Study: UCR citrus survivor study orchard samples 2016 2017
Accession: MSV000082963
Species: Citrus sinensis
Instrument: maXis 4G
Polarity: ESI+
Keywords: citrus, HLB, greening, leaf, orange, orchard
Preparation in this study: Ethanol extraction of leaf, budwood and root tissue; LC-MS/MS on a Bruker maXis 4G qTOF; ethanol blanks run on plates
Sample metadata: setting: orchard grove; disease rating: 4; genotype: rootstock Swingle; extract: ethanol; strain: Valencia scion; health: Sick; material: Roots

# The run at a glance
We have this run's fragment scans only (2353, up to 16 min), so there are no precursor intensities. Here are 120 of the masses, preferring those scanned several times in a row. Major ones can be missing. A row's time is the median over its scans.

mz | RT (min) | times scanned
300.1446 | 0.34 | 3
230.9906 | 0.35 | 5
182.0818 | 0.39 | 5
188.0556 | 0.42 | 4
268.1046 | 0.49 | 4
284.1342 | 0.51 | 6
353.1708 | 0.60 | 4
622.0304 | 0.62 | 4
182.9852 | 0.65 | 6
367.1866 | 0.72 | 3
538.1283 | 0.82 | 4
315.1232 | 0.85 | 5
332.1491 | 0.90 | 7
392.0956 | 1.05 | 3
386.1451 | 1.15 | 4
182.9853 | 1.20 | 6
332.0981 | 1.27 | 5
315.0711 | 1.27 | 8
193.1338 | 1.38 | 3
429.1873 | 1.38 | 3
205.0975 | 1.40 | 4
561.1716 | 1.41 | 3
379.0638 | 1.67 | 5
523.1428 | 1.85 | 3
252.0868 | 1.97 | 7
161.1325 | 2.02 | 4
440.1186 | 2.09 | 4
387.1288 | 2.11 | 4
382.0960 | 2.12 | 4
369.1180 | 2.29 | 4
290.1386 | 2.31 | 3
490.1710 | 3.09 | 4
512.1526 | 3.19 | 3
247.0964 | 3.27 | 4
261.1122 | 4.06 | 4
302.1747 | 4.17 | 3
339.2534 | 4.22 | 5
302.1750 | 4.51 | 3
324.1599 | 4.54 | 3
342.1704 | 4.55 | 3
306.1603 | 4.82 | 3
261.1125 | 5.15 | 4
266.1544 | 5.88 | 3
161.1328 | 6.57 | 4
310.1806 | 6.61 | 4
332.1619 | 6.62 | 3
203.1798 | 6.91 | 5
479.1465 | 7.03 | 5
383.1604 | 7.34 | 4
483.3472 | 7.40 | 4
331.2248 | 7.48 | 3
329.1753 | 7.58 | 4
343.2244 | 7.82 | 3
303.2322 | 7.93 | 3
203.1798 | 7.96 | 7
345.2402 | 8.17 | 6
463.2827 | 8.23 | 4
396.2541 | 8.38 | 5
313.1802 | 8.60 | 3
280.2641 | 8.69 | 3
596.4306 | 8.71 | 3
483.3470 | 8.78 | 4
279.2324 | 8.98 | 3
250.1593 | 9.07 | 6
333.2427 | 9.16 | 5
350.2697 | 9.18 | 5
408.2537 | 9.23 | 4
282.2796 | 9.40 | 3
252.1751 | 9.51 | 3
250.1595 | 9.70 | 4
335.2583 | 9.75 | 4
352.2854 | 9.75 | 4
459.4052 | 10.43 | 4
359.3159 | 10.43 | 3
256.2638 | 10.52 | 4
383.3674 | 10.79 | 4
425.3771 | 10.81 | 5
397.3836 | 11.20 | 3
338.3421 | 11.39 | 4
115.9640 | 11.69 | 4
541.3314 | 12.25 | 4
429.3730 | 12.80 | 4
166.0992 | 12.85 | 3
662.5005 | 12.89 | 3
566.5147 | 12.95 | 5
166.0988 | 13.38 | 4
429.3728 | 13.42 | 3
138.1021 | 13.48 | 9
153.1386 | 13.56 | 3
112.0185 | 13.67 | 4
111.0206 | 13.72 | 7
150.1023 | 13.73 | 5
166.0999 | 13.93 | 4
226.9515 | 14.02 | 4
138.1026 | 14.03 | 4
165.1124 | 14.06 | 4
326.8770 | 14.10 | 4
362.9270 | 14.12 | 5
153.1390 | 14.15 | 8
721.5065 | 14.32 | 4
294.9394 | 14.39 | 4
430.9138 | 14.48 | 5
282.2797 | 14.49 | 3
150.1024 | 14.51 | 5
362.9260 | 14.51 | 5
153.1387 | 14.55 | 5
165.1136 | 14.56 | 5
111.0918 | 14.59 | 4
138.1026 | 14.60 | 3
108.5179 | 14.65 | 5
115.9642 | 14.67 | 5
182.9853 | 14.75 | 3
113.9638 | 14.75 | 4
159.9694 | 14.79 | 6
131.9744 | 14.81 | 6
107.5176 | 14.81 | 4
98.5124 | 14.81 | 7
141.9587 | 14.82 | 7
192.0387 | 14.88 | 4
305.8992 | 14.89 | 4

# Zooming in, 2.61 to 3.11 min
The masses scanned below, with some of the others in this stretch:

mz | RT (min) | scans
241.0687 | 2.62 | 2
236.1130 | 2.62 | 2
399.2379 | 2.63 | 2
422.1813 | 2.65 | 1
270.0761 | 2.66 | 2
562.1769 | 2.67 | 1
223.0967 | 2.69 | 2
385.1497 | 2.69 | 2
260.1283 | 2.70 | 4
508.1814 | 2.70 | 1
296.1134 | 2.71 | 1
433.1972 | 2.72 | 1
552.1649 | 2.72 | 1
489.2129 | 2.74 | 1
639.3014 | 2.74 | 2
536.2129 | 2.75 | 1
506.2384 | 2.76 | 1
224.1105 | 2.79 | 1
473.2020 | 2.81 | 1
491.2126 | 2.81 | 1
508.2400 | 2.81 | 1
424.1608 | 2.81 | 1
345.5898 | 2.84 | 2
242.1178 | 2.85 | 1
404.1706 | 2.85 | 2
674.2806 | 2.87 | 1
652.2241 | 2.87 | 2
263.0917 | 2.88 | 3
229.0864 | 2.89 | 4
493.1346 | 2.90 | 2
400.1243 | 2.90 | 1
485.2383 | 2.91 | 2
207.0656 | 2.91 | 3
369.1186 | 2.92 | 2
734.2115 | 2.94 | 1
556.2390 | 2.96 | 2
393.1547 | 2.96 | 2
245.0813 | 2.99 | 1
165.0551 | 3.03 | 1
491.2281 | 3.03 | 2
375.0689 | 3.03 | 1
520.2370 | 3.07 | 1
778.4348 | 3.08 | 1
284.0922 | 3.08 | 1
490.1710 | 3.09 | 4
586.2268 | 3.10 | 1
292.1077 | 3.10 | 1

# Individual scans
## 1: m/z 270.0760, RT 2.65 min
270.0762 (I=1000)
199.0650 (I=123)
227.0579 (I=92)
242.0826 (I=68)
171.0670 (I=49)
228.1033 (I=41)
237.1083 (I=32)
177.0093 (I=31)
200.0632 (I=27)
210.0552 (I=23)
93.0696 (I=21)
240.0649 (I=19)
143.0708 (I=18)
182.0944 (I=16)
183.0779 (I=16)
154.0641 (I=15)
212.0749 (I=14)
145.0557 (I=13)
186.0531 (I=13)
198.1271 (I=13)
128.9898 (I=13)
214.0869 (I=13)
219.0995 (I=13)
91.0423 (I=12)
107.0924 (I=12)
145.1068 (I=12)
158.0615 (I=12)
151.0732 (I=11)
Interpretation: Best ion formula, uncertain: C15H12NO4+.

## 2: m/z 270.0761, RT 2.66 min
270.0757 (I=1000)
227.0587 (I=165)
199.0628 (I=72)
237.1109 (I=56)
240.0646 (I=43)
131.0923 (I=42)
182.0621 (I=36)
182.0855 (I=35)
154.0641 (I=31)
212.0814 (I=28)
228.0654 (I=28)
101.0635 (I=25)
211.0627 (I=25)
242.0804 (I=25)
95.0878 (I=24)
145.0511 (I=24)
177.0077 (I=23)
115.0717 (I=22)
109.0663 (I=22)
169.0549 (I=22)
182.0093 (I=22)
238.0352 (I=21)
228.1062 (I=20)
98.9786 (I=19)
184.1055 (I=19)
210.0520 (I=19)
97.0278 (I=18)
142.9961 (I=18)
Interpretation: Likely formula C15H11NO4 ([M+H]+, ion C15H12NO4+).

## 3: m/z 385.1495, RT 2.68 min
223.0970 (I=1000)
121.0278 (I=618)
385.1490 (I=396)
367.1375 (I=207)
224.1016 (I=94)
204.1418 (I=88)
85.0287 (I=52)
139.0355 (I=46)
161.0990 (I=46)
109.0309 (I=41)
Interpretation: Best ion formula, uncertain: C18H25O9+. A better scan would help confirm this.
Assigned peaks: m/z 385.1490 C18H25O9+ precursor; m/z 223.0970 C12H15O4+ loss of C6H10O5; m/z 121.0278 C7H5O2+; m/z 85.0287 C4H5O2+

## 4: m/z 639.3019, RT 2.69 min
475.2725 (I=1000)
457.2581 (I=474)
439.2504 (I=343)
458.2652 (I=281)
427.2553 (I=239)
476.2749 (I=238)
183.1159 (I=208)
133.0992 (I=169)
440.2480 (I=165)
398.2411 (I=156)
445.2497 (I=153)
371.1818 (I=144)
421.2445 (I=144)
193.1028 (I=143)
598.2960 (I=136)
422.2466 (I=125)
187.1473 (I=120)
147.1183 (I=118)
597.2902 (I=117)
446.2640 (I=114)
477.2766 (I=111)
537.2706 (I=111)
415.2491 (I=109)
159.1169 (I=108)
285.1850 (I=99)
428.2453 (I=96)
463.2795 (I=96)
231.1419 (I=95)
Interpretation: Losses from the precursor: C2H2O to 597.2902. By mass alone: 159.1169 C12H15+.

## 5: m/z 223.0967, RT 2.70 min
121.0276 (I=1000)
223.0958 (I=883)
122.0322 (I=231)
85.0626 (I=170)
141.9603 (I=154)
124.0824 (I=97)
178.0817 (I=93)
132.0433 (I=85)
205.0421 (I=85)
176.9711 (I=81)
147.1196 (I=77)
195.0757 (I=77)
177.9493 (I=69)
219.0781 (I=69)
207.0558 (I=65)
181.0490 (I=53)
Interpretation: Best ion formula, uncertain: C12H15O4+.
Assigned peaks: m/z 223.0958 C12H15O4+ precursor; m/z 181.0490 C9H9O4+ loss of C3H6; m/z 121.0276 C7H5O2+ loss of C5H10O2

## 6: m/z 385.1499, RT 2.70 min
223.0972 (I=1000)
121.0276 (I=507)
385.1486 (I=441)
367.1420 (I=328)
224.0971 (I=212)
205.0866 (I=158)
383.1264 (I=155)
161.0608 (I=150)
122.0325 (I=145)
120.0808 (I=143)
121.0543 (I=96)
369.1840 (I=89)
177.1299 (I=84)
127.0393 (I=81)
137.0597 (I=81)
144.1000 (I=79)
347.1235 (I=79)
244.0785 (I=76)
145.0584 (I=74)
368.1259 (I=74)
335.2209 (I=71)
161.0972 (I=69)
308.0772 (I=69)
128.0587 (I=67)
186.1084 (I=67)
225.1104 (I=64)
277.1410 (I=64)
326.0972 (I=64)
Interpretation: Losses from the precursor: C6H10O5 to 223.0972, C6H12O6 to 205.0866. By mass alone: 127.0393 C6H7O3+, 120.0808 C8H10N+.

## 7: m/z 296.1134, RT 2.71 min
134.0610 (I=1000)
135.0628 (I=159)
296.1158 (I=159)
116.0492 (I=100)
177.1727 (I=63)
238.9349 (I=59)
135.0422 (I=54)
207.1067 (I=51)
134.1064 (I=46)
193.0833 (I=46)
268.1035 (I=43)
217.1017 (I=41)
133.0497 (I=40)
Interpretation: Likely formula C14H17NO6 ([M+H]+, ion C14H18NO6+).
Assigned peaks: m/z 296.1158 C14H18NO6+ precursor; m/z 134.0610 C8H8NO+ loss of C6H10O5; m/z 133.0497 C5H9O4+ loss of C9H9NO2; m/z 116.0492 C8H6N+ loss of C6H12O6

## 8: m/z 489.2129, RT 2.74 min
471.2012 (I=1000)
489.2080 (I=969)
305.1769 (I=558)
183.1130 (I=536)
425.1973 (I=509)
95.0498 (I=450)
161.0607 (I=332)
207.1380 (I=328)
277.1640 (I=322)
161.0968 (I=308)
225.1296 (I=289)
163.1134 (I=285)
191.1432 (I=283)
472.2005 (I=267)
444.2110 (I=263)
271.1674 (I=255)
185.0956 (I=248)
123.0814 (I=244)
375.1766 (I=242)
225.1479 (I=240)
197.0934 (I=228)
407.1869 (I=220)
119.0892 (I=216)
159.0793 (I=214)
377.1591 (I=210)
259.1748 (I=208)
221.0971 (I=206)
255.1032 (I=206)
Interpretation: Losses from the precursor: CH2O2 + H2O to 425.1973.

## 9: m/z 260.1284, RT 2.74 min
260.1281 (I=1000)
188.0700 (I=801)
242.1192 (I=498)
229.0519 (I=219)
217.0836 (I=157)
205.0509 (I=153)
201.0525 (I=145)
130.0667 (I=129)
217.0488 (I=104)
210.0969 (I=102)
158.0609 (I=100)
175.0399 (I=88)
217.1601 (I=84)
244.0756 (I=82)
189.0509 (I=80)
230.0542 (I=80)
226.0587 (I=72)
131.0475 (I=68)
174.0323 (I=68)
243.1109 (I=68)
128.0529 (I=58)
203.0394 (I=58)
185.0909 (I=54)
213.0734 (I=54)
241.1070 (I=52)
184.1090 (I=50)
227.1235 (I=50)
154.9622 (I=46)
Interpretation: Likely formula C15H17NO3 ([M+H]+, ion C15H18NO3+).

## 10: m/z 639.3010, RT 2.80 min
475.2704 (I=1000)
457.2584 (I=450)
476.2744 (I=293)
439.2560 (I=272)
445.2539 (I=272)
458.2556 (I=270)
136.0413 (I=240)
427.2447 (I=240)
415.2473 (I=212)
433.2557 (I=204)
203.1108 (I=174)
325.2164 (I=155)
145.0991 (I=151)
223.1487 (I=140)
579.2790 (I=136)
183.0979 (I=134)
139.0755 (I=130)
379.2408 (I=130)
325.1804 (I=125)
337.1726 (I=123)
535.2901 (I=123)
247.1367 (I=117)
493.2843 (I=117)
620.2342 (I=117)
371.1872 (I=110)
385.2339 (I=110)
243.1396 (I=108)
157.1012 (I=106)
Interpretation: Losses from the precursor: C2H4O2 to 579.2790. By mass alone: 157.1012 C12H13+, 139.0755 C8H11O2+.

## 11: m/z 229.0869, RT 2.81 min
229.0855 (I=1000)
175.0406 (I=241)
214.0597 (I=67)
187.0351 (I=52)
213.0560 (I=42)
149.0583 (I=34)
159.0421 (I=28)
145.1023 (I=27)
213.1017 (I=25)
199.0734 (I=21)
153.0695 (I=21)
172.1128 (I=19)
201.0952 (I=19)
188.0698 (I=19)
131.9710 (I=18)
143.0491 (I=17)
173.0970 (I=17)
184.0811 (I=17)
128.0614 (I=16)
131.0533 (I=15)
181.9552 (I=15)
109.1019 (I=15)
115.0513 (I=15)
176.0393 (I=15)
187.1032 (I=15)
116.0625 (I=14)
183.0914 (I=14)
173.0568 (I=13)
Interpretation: Ion formula C14H13O3+; adduct and structure open. A better scan would help confirm this.

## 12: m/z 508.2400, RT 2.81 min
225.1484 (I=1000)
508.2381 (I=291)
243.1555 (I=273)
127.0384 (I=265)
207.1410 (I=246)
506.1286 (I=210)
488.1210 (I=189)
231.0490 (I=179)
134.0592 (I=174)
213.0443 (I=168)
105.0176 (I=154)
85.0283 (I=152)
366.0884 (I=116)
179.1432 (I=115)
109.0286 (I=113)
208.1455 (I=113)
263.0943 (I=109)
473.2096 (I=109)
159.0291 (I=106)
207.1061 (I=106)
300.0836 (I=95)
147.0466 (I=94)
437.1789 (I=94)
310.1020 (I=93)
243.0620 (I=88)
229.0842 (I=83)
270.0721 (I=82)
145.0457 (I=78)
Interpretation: Best ion formula, uncertain: C22H38NO12+. A better scan would help confirm this.
Assigned peaks: m/z 508.2381 C22H38NO12+ precursor; m/z 263.0943 C17H13NO2+•; m/z 225.1484 C13H21O3+; m/z 179.1432 C12H19O+; m/z 159.0291 C6H7O5+; m/z 127.0384 C6H7O3+; m/z 109.0286 C6H5O2+; m/z 105.0176 C3H5O4+; m/z 85.0283 C4H5O2+

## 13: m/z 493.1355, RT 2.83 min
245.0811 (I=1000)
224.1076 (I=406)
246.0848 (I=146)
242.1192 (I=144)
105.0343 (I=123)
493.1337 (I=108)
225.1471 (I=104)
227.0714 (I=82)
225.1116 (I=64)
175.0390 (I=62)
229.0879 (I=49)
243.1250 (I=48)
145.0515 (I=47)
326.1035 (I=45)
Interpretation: Ion formula C23H25O12+; adduct and structure open.
Assigned peaks: m/z 493.1337 C23H25O12+ precursor; m/z 245.0811 C14H13O4+; m/z 227.0714 C14H11O3+; m/z 175.0390 C10H7O3+; m/z 105.0343 C7H5O+

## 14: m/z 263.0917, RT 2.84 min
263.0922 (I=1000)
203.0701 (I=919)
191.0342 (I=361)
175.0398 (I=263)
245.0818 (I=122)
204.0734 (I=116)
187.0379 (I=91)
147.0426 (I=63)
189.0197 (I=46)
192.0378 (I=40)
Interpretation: Likely formula C14H14O5 ([M+H]+, ion C14H15O5+).
Assigned peaks: m/z 263.0922 C14H15O5+ precursor; m/z 245.0818 C14H13O4+ loss of H2O; m/z 203.0701 C12H11O3+ loss of C2H4O2; m/z 191.0342 C10H7O4+ loss of C4H8O; m/z 175.0398 C10H7O3+ loss of C4H8O2

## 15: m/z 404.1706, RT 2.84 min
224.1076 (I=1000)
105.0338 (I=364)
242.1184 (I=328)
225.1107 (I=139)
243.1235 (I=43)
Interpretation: [M+H]+ of C21H25NO7; a weak lead is O=C(NCC(OC1OC(CO)C(O)C(O)C1O)c1ccccc1)c1ccccc1 or something close to it.
Assigned peaks: m/z 242.1184 C15H16NO2+ loss of C6H10O5; m/z 224.1076 C15H14NO+ loss of C6H12O6; m/z 105.0338 C7H5O+

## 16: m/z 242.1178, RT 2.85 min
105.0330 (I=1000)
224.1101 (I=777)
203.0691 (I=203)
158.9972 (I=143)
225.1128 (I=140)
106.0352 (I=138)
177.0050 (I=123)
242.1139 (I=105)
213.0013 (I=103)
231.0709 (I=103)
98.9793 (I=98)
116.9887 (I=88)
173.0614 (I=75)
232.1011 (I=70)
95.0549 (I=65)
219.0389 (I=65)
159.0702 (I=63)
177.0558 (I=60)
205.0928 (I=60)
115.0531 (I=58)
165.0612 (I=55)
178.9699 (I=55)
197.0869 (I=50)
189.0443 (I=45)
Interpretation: Ion formula C15H16NO2+; adduct and structure open.

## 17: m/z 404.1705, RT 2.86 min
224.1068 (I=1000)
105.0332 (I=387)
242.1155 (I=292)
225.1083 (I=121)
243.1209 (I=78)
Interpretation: [M+H]+ of C21H25NO7; a weak lead is O=C(NCC(OC1OC(CO)C(O)C(O)C1O)c1ccccc1)c1ccccc1 or something close to it.
Assigned peaks: m/z 242.1155 C12H18O5+•; m/z 224.1068 C15H14NO+ loss of C6H12O6; m/z 105.0332 C7H5O+

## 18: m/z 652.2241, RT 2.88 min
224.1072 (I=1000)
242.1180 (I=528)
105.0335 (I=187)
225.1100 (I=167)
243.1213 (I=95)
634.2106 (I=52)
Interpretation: Best ion formula, uncertain: C30H38NO15+.
Assigned peaks: m/z 242.1180 C15H16NO2+; m/z 224.1072 C15H14NO+; m/z 105.0335 C7H5O+

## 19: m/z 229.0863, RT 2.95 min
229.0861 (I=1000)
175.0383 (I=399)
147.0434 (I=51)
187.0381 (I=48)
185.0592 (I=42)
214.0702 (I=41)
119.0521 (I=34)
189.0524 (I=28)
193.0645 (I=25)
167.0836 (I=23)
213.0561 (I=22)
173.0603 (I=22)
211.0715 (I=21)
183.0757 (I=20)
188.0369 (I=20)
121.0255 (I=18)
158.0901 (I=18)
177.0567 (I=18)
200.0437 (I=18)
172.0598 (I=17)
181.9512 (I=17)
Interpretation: Likely formula C14H12O3 ([M+H]+, ion C14H13O3+).
Chance of each structure: Marmesin, CC(C)(O)C1Cc2cc3ccc(=O)oc3cc2O1 as [M+H-H2O]+: 7%; CC1(C)Oc2ccc3ccc(=O)oc3c2CC1O as [M+H-H2O]+: 5%; angenomalin, C=C(C)C1Cc2c(ccc3ccc(=O)oc23)O1 as [M+H]+: 4%; 2-prop-1-en-2-yl-2,3-dihydrofuro[2,3-g]chromen-6-one, C=C(C)C1Cc2cc3oc(=O)ccc3cc2O1 as [M+H]+: 3%; something else: 81%
Assigned peaks: m/z 229.0861 C14H13O3+ precursor; m/z 193.0645 C14H9O+ loss of 2 H2O; m/z 185.0592 C12H9O2+ loss of C2H4O; m/z 175.0383 C10H7O3+ loss of C4H6; m/z 173.0603 C11H9O2+ loss of C3H4O; m/z 147.0434 C9H7O2+ loss of C5H6O

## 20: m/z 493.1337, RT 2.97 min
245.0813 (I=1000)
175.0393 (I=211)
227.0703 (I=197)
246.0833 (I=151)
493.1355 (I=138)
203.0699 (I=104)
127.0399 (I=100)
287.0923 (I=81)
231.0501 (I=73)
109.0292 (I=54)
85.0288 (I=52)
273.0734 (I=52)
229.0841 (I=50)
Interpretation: Ion formula C23H25O12+; adduct and structure open.
Assigned peaks: m/z 493.1355 C23H25O12+ precursor; m/z 287.0923 C16H15O5+; m/z 245.0813 C14H13O4+; m/z 231.0501 C9H11O7+; m/z 227.0703 C14H11O3+; m/z 203.0699 C12H11O3+; m/z 175.0393 C10H7O3+; m/z 127.0399 C6H7O3+; m/z 109.0292 C6H5O2+; m/z 85.0288 C4H5O2+

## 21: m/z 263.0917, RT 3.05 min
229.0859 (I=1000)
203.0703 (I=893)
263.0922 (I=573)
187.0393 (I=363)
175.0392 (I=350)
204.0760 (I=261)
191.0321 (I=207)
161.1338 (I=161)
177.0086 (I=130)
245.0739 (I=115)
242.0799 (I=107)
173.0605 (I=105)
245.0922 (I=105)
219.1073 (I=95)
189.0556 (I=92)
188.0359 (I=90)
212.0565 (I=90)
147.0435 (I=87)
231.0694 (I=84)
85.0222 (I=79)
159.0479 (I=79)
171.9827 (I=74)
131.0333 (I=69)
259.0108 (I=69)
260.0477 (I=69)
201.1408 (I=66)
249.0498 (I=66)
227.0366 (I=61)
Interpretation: Ion formula C14H15O5+; adduct and structure open.

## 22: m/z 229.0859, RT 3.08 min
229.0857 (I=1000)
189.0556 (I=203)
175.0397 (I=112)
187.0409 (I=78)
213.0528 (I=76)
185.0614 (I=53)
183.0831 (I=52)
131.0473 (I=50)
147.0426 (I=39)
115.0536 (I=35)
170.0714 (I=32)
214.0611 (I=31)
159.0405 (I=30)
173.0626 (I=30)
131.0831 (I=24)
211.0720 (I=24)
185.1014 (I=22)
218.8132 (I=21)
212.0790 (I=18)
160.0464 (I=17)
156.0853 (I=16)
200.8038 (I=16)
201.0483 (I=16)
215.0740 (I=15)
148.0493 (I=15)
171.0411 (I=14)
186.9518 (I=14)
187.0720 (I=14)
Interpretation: Ion formula C14H13O3+; adduct and structure open.

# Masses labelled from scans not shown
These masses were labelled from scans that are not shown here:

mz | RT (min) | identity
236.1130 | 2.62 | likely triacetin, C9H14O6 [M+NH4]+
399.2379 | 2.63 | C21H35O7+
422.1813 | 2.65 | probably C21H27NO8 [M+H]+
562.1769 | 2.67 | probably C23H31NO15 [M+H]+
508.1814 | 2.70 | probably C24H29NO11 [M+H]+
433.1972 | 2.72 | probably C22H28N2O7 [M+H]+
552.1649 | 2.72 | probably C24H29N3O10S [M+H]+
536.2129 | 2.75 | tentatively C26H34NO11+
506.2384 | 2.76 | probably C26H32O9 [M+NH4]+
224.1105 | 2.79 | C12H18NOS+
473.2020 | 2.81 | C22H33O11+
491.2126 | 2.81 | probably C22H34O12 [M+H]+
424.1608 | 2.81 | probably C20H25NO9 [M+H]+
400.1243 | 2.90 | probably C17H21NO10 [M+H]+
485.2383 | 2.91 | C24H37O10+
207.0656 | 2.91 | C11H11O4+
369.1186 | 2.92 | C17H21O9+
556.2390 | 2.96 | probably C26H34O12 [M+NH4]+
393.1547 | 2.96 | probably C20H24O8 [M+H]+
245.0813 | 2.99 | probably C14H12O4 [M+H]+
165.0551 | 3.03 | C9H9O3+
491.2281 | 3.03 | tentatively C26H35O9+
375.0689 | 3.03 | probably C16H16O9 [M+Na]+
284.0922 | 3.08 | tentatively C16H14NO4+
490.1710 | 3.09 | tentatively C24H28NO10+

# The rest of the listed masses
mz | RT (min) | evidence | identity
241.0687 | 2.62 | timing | probably [M+Na]+ of the molecule that gives 236.1130 (likely triacetin)
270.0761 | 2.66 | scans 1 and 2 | probably C15H11NO4 [M+H]+
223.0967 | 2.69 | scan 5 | tentatively C12H15O4+
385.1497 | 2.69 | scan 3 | tentatively C18H25O9+
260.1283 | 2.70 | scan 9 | probably C15H17NO3 [M+H]+
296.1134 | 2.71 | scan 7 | probably C14H17NO6 [M+H]+
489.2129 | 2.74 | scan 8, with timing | probably [M+H]+ of the molecule that gives 506.2384 (C26H32O9)
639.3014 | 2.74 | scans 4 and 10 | no label
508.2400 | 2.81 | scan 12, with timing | probably [M+NH4]+ of the molecule that gives 491.2126 (C22H34O12)
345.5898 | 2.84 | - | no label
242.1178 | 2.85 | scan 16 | probably C15H16NO2+
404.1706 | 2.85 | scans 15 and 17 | tentatively O=C(NCC(OC1OC(CO)C(O)C(O)C1O)c1ccccc1)c1ccccc1 or an isomer, C21H25NO7 [M+H]+
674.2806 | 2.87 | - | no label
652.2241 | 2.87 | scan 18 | tentatively C30H38NO15+
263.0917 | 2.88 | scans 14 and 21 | probably C14H14O5 [M+H]+
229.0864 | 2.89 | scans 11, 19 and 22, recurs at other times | probably C14H12O3 [M+H]+ (perhaps background, or a peak's tail)
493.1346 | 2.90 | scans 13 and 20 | C23H25O12+
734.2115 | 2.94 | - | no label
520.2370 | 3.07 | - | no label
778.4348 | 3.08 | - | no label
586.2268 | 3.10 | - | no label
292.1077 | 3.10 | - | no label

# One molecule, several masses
- At 2.62 min, 2 masses probably come from one molecule, likely triacetin (C9H14O6): 236.1130 [M+NH4]+ and 241.0687 [M+Na]+.
- At 2.76 min, 2 masses probably come from one molecule, C26H32O9: 506.2384 [M+NH4]+ and 489.2129 [M+H]+.
- At 2.81 min, 2 masses probably come from one molecule, C22H34O12: 491.2126 [M+H]+ and 508.2400 [M+NH4]+.